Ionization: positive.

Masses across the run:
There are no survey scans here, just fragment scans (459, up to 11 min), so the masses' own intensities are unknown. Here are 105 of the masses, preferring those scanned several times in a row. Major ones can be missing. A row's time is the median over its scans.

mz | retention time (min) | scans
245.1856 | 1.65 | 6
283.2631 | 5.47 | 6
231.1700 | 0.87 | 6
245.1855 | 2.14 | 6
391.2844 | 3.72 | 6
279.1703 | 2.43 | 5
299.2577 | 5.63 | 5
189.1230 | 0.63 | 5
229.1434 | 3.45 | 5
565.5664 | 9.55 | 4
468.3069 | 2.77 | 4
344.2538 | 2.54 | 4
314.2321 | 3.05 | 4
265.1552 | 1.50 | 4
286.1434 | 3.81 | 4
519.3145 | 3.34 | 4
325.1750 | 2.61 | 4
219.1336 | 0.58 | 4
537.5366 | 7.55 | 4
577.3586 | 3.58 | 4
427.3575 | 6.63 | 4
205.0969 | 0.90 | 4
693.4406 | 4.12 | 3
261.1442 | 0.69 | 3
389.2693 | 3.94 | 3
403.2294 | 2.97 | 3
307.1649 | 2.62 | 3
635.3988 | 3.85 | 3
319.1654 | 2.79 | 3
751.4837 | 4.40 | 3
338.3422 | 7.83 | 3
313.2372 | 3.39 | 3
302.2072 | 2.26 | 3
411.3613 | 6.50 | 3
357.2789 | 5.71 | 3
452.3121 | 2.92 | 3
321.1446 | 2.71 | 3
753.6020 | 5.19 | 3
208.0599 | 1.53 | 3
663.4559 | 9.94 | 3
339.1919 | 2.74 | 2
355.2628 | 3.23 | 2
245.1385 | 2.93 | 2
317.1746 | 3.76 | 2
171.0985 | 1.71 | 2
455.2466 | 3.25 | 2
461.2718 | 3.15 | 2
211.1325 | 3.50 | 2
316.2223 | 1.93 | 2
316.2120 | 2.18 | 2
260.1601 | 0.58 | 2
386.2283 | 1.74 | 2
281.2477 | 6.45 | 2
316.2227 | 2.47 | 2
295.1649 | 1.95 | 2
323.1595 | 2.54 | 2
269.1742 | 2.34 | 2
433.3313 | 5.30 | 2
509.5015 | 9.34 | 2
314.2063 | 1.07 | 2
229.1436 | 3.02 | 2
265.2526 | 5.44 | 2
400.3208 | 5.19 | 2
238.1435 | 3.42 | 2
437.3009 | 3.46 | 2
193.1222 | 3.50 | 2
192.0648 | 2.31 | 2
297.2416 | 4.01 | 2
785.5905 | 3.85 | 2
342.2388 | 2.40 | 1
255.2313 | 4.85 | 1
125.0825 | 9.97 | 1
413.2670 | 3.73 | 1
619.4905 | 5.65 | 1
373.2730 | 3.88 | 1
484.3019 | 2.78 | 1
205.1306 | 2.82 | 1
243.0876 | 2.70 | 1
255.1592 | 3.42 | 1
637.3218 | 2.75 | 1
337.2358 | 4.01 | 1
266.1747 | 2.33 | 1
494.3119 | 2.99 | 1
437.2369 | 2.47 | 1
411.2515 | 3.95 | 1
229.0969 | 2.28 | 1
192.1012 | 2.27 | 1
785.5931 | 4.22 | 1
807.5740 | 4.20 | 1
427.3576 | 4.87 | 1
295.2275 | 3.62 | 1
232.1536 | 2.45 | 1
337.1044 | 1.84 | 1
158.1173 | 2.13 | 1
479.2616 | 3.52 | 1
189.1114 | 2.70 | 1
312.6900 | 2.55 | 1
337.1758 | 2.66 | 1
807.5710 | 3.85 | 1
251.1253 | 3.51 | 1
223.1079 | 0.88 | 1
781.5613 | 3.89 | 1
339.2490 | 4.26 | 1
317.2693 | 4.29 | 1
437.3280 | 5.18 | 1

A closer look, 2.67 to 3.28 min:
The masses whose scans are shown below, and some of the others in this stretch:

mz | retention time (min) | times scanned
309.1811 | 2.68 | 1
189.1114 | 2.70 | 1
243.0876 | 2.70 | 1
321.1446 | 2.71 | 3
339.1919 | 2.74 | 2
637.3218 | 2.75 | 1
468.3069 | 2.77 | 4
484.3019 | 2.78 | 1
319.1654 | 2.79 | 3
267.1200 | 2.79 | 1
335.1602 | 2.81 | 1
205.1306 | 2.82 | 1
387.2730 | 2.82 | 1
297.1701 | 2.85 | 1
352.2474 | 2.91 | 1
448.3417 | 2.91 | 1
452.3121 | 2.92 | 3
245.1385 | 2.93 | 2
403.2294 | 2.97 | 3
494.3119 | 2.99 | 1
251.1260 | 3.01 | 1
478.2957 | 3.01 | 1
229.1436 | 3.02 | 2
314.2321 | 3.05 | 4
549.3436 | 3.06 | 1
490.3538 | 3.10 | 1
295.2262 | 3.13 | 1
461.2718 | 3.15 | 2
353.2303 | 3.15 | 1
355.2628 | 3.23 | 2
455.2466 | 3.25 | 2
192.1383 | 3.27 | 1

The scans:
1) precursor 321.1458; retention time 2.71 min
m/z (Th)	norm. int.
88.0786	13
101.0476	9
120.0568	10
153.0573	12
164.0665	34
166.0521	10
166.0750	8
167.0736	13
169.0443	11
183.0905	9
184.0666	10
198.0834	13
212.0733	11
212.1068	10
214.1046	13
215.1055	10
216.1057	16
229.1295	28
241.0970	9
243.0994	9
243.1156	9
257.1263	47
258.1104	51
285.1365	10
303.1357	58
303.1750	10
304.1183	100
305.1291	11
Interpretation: Tentative composition C16H21N2O5+. This scan alone may not settle the call.
Assigned peaks: m/z 120.0568 C8H8O+• | m/z 153.0573 C11H7N+• | m/z 166.0521 C11H6N2+• | m/z 167.0736 C12H9N+• | m/z 183.0905 C12H11N2+ | m/z 212.1068 C14H14NO+ | m/z 215.1055 C14H15O2+ | m/z 241.0970 C14H13N2O2+ | m/z 257.1263 C12H19NO5+• | m/z 258.1104 C15H16NO3+ | m/z 303.1357 C16H19N2O4+ | m/z 304.1183 C16H18NO5+

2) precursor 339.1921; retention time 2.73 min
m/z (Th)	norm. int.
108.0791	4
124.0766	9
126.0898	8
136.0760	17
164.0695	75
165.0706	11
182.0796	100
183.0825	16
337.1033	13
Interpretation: Tentative composition C17H27N2O5+. This scan alone may not settle the call.

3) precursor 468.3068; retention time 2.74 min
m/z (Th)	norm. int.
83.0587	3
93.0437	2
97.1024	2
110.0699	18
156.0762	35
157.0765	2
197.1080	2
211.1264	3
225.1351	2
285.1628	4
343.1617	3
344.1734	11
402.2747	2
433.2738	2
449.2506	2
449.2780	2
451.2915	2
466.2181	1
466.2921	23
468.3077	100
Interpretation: Tentative composition C24H42N3O6+.

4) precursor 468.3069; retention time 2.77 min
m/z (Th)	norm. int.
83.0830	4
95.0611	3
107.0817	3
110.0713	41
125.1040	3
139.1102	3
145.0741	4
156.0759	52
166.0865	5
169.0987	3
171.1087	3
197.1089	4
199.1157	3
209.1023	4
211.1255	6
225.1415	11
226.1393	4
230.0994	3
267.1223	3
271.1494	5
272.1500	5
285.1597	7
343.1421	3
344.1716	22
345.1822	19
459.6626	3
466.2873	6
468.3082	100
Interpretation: Likely formula C24H41N3O6 ([M+H]+, ion C24H42N3O6+). This scan alone may not settle the call.
Assigned peaks: m/z 95.0611 C5H7N2+ | m/z 107.0817 C3H11N2O2+ | m/z 110.0713 C5H8N3+ | m/z 156.0759 C6H10N3O2+ | m/z 166.0865 C9H12NO2+ | m/z 209.1023 C8H17O6+ | m/z 226.1393 C7H20N3O5+ | m/z 267.1223 C14H19O5+ | m/z 272.1500 C13H22NO5+ | m/z 468.3082 precursor
Ranked candidates for C24H41N3O6 [M+H]+: CCCCCCCCC1OOC(CCCCCCCC(=O)NC(Cc2cnc[nH]2)C(=O)O)O1 (in silico): 11% | not listed: 89%

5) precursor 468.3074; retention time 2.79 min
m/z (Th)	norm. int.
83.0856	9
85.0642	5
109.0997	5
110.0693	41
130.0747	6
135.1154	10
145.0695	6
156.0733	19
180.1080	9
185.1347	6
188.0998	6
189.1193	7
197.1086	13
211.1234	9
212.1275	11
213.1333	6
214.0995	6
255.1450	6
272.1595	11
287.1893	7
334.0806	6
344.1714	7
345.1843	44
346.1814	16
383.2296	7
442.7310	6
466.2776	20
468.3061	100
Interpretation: Tentative composition C24H42N3O6+. This scan alone may not settle the call.

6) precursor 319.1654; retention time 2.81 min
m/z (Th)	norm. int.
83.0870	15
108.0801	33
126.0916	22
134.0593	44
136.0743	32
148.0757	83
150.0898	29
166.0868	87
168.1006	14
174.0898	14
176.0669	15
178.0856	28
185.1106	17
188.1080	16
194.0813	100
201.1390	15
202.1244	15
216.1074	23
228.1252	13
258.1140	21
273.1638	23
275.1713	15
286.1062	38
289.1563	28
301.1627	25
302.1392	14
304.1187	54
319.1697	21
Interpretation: Likely formula C17H22N2O4 ([M+H]+, ion C17H23N2O4+).
Assigned peaks: m/z 108.0801 C7H10N+ | m/z 126.0916 C7H12NO+ | m/z 134.0593 C8H8NO+ | m/z 148.0757 C9H10NO+ | m/z 166.0868 C9H12NO2+ | m/z 168.1006 C9H14NO2+ | m/z 178.0856 C10H12NO2+ | m/z 188.1080 C12H14NO+ | m/z 194.0813 C10H12NO3+ | m/z 201.1390 C13H17N2+ | m/z 228.1252 C14H16N2O+• | m/z 258.1140 C15H16NO3+ | m/z 289.1563 C16H21N2O3+ | m/z 302.1392 C17H20NO4+
Ranked candidates for C17H22N2O4 [M+H]+: CCc1c(Cc2[nH]c(C(=O)O)c(C)c2CC)[nH]c(C(=O)O)c1C: 14% | not listed: 86%

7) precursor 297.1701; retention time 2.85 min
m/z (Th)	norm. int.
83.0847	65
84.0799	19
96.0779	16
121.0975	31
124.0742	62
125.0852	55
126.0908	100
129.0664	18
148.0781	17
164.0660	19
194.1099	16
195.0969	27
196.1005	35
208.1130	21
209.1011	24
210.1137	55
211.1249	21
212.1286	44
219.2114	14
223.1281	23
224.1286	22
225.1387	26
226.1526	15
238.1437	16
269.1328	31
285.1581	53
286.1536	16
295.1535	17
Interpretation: Fragments with one fitting formula: 84.0799 C5H10N+, 83.0847 C6H11+.

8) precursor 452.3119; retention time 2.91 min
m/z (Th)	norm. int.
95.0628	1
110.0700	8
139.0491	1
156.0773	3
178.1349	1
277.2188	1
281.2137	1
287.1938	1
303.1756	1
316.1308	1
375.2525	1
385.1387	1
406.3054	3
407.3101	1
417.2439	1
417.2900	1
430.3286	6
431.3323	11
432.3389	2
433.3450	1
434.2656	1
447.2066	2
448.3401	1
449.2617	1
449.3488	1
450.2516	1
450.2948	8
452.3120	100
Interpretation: Tentative composition C24H42N3O5+. This scan alone may not settle the call.

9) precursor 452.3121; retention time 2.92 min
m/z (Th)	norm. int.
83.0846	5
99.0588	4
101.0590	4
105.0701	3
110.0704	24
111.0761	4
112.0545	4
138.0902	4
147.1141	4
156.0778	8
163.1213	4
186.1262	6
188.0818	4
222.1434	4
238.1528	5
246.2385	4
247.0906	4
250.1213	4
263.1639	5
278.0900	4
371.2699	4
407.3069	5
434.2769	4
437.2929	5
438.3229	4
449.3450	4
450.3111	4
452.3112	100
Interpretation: Tentative composition C24H42N3O5+. This scan alone may not settle the call.
Assigned peaks: m/z 83.0846 C6H11+ | m/z 101.0590 C5H9O2+ | m/z 105.0701 C8H9+ | m/z 110.0704 C5H8N3+ | m/z 138.0902 C8H12NO+ | m/z 186.1262 C13H16N+ | m/z 188.0818 C10H10N3O+ | m/z 222.1434 C8H20N3O4+ | m/z 250.1213 C14H18O4+• | m/z 263.1639 C16H23O3+ | m/z 371.2699 C23H35N2O2+ | m/z 434.2769 C24H38N2O5+• | m/z 452.3112 precursor

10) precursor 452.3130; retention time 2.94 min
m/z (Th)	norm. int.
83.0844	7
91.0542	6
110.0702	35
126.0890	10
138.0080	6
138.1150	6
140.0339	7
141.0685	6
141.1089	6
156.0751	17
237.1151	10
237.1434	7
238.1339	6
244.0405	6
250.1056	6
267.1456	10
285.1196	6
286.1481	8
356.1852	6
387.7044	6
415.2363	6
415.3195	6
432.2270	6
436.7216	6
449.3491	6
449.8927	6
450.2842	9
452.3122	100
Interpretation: Tentative composition C24H42N3O5+. This scan alone may not settle the call.

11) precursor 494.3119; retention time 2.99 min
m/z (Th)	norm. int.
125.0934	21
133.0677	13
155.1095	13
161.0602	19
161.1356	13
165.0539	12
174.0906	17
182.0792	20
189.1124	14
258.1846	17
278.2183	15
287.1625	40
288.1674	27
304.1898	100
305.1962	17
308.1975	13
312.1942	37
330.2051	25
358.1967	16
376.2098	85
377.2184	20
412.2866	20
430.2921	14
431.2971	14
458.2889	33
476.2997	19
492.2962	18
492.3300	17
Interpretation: Tentative composition C27H44NO7+.
Assigned peaks: m/z 161.0602 C10H9O2+ | m/z 165.0539 C9H9O3+ | m/z 174.0906 C11H12NO+ | m/z 189.1124 C9H17O4+ | m/z 258.1846 C17H24NO+ | m/z 287.1625 C18H23O3+ | m/z 304.1898 C18H26NO3+ | m/z 305.1962 C15H29O6+ | m/z 308.1975 C18H28O4+• | m/z 312.1942 C17H28O5+• | m/z 330.2051 C20H28NO3+ | m/z 358.1967 C18H30O7+• | m/z 376.2098 C21H30NO5+ | m/z 377.2184 C21H31NO5+• | m/z 412.2866 C26H38NO3+ | m/z 458.2889 C27H40NO5+ | m/z 476.2997 C27H42NO6+
Ranked candidates for C27H43NO7 [M+H]+: Zygadenine, CC1CCC2N(C1)CC1C(C(O)C(O)C3(O)C1CC14OC5(O)C(O)CCC1(C)C5CCC34)C2(C)O: 20% | not listed: 80%

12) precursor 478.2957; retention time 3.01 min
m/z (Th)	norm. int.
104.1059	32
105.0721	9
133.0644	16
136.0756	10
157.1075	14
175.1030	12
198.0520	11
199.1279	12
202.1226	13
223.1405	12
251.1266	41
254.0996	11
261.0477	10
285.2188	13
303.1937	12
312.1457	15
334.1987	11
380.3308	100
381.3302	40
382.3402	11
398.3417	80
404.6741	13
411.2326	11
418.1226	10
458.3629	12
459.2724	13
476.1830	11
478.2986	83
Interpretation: Fragments with one fitting formula: 157.1075 C6H13N4O+, 104.1059 C5H14NO+.

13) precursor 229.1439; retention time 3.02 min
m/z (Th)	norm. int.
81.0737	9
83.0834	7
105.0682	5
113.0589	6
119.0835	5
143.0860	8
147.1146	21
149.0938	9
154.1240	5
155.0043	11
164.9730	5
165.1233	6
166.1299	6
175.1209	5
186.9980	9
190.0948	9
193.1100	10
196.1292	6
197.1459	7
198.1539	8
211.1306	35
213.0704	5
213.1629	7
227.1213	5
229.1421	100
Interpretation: Likely formula C12H20O4 ([M+H]+, ion C12H21O4+).

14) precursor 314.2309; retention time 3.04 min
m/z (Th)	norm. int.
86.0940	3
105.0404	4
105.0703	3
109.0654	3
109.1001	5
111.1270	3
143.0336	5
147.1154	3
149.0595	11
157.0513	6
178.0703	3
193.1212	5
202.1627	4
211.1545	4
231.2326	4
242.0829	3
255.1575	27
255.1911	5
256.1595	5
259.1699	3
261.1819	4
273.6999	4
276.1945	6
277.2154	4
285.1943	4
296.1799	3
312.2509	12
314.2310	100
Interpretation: Tentative composition C17H32NO4+. This scan alone may not settle the call.

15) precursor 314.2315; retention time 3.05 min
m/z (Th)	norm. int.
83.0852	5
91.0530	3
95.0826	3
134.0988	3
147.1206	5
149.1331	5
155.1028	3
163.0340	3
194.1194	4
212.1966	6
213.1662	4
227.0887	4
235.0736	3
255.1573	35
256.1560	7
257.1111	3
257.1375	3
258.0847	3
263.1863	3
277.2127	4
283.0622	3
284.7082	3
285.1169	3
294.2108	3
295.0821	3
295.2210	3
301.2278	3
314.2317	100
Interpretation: Tentative composition C17H32NO4+. This scan alone may not settle the call.
Assigned peaks: m/z 83.0852 C6H11+ | m/z 91.0530 C7H7+ | m/z 149.1331 C11H17+ | m/z 255.1573 C14H23O4+ | m/z 314.2317 precursor

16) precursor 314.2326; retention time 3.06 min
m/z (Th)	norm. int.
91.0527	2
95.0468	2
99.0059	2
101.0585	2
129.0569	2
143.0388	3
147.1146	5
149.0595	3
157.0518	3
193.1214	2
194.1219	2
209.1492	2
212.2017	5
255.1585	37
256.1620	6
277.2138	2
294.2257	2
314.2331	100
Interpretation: Tentative composition C17H32NO4+.
Assigned peaks: m/z 101.0585 C5H9O2+ | m/z 149.0595 C9H9O2+ | m/z 212.2017 C13H26NO+ | m/z 255.1585 C14H23O4+ | m/z 314.2331 precursor

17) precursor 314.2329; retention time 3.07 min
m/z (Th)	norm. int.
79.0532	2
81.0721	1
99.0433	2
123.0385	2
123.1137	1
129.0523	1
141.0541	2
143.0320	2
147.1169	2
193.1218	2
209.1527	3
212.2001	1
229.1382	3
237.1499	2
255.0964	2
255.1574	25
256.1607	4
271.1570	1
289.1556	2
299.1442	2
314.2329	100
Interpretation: Tentative composition C17H32NO4+.
Assigned peaks: m/z 79.0532 C6H7+ | m/z 99.0433 C5H7O2+ | m/z 141.0541 C7H9O3+ | m/z 147.1169 C11H15+ | m/z 209.1527 C13H21O2+ | m/z 212.2001 C13H26NO+ | m/z 237.1499 C14H21O3+ | m/z 255.1574 C14H23O4+ | m/z 314.2329 precursor

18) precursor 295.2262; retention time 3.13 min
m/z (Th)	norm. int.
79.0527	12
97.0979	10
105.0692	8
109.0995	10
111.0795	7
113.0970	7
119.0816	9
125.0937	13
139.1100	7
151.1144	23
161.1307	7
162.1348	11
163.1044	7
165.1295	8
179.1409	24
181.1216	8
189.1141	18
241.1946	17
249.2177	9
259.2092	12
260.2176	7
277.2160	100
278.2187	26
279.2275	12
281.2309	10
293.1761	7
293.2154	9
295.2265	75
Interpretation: Likely formula C18H30O3 ([M+H]+, ion C18H31O3+).

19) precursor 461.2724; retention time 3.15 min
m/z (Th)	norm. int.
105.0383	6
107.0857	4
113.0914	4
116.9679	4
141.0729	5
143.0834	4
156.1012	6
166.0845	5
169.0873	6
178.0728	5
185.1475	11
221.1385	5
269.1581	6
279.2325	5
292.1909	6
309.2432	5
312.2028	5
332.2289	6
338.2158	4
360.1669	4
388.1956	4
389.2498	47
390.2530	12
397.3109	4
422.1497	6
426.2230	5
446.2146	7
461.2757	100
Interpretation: Neutral losses: C5H7NO3 to 332.2289. Fragments with one fitting formula: 107.0857 C8H11+.

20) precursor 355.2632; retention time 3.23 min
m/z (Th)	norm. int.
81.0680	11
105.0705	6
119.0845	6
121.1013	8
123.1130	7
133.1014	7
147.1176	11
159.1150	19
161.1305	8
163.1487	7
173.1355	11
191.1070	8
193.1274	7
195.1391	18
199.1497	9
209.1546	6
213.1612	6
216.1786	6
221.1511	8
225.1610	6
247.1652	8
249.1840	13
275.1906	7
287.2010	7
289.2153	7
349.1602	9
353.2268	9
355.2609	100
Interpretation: Composition C24H35O2+; not identified further.

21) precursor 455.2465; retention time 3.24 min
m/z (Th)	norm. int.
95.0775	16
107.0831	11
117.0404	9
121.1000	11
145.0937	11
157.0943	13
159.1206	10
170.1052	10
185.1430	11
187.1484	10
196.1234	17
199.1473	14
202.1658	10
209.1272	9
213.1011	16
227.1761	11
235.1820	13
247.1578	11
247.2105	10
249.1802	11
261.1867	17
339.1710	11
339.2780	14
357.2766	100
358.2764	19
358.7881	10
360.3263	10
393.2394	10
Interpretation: Composition C24H39O6S+; not identified further. This scan alone may not settle the call. Much of the strong signal is not assigned to this ion.

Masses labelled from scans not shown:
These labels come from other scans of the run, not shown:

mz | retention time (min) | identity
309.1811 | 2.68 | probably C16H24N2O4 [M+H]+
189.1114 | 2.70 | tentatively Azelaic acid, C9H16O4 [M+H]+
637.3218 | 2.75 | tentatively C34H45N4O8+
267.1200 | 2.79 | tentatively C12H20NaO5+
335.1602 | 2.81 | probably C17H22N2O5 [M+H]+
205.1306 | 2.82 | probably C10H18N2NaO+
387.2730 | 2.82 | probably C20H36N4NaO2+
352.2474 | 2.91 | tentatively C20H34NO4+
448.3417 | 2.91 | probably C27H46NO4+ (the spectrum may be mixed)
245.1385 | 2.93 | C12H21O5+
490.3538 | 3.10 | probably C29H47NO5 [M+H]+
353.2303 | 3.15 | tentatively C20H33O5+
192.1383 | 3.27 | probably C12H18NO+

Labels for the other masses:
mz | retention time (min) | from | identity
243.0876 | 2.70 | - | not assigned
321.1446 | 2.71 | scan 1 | tentatively C16H21N2O5+
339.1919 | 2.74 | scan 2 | tentatively C17H27N2O5+
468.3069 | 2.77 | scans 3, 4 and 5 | probably C24H41N3O6 [M+H]+
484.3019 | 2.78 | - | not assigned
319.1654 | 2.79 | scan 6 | probably C17H22N2O4 [M+H]+
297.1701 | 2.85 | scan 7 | not assigned
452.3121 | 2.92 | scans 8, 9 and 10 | tentatively C24H42N3O5+
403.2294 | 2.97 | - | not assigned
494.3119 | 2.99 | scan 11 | tentatively C27H44NO7+
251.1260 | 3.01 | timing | probably [M+Na]+ of the molecule that gives 229.1436 (C12H20O4)
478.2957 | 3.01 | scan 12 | not assigned
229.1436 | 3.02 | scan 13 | probably C12H20O4 [M+H]+
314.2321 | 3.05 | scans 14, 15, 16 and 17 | tentatively C17H32NO4+
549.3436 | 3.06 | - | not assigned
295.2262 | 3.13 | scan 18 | probably C18H30O3 [M+H]+
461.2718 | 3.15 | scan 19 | not assigned
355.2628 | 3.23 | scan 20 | probably C24H35O2+
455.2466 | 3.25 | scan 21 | probably C24H39O6S+ (the spectrum may be mixed)

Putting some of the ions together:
- At 3.02 min, 2 masses probably come from one molecule, C12H20O4: 229.1436 [M+H]+ and 251.1260 [M+Na]+.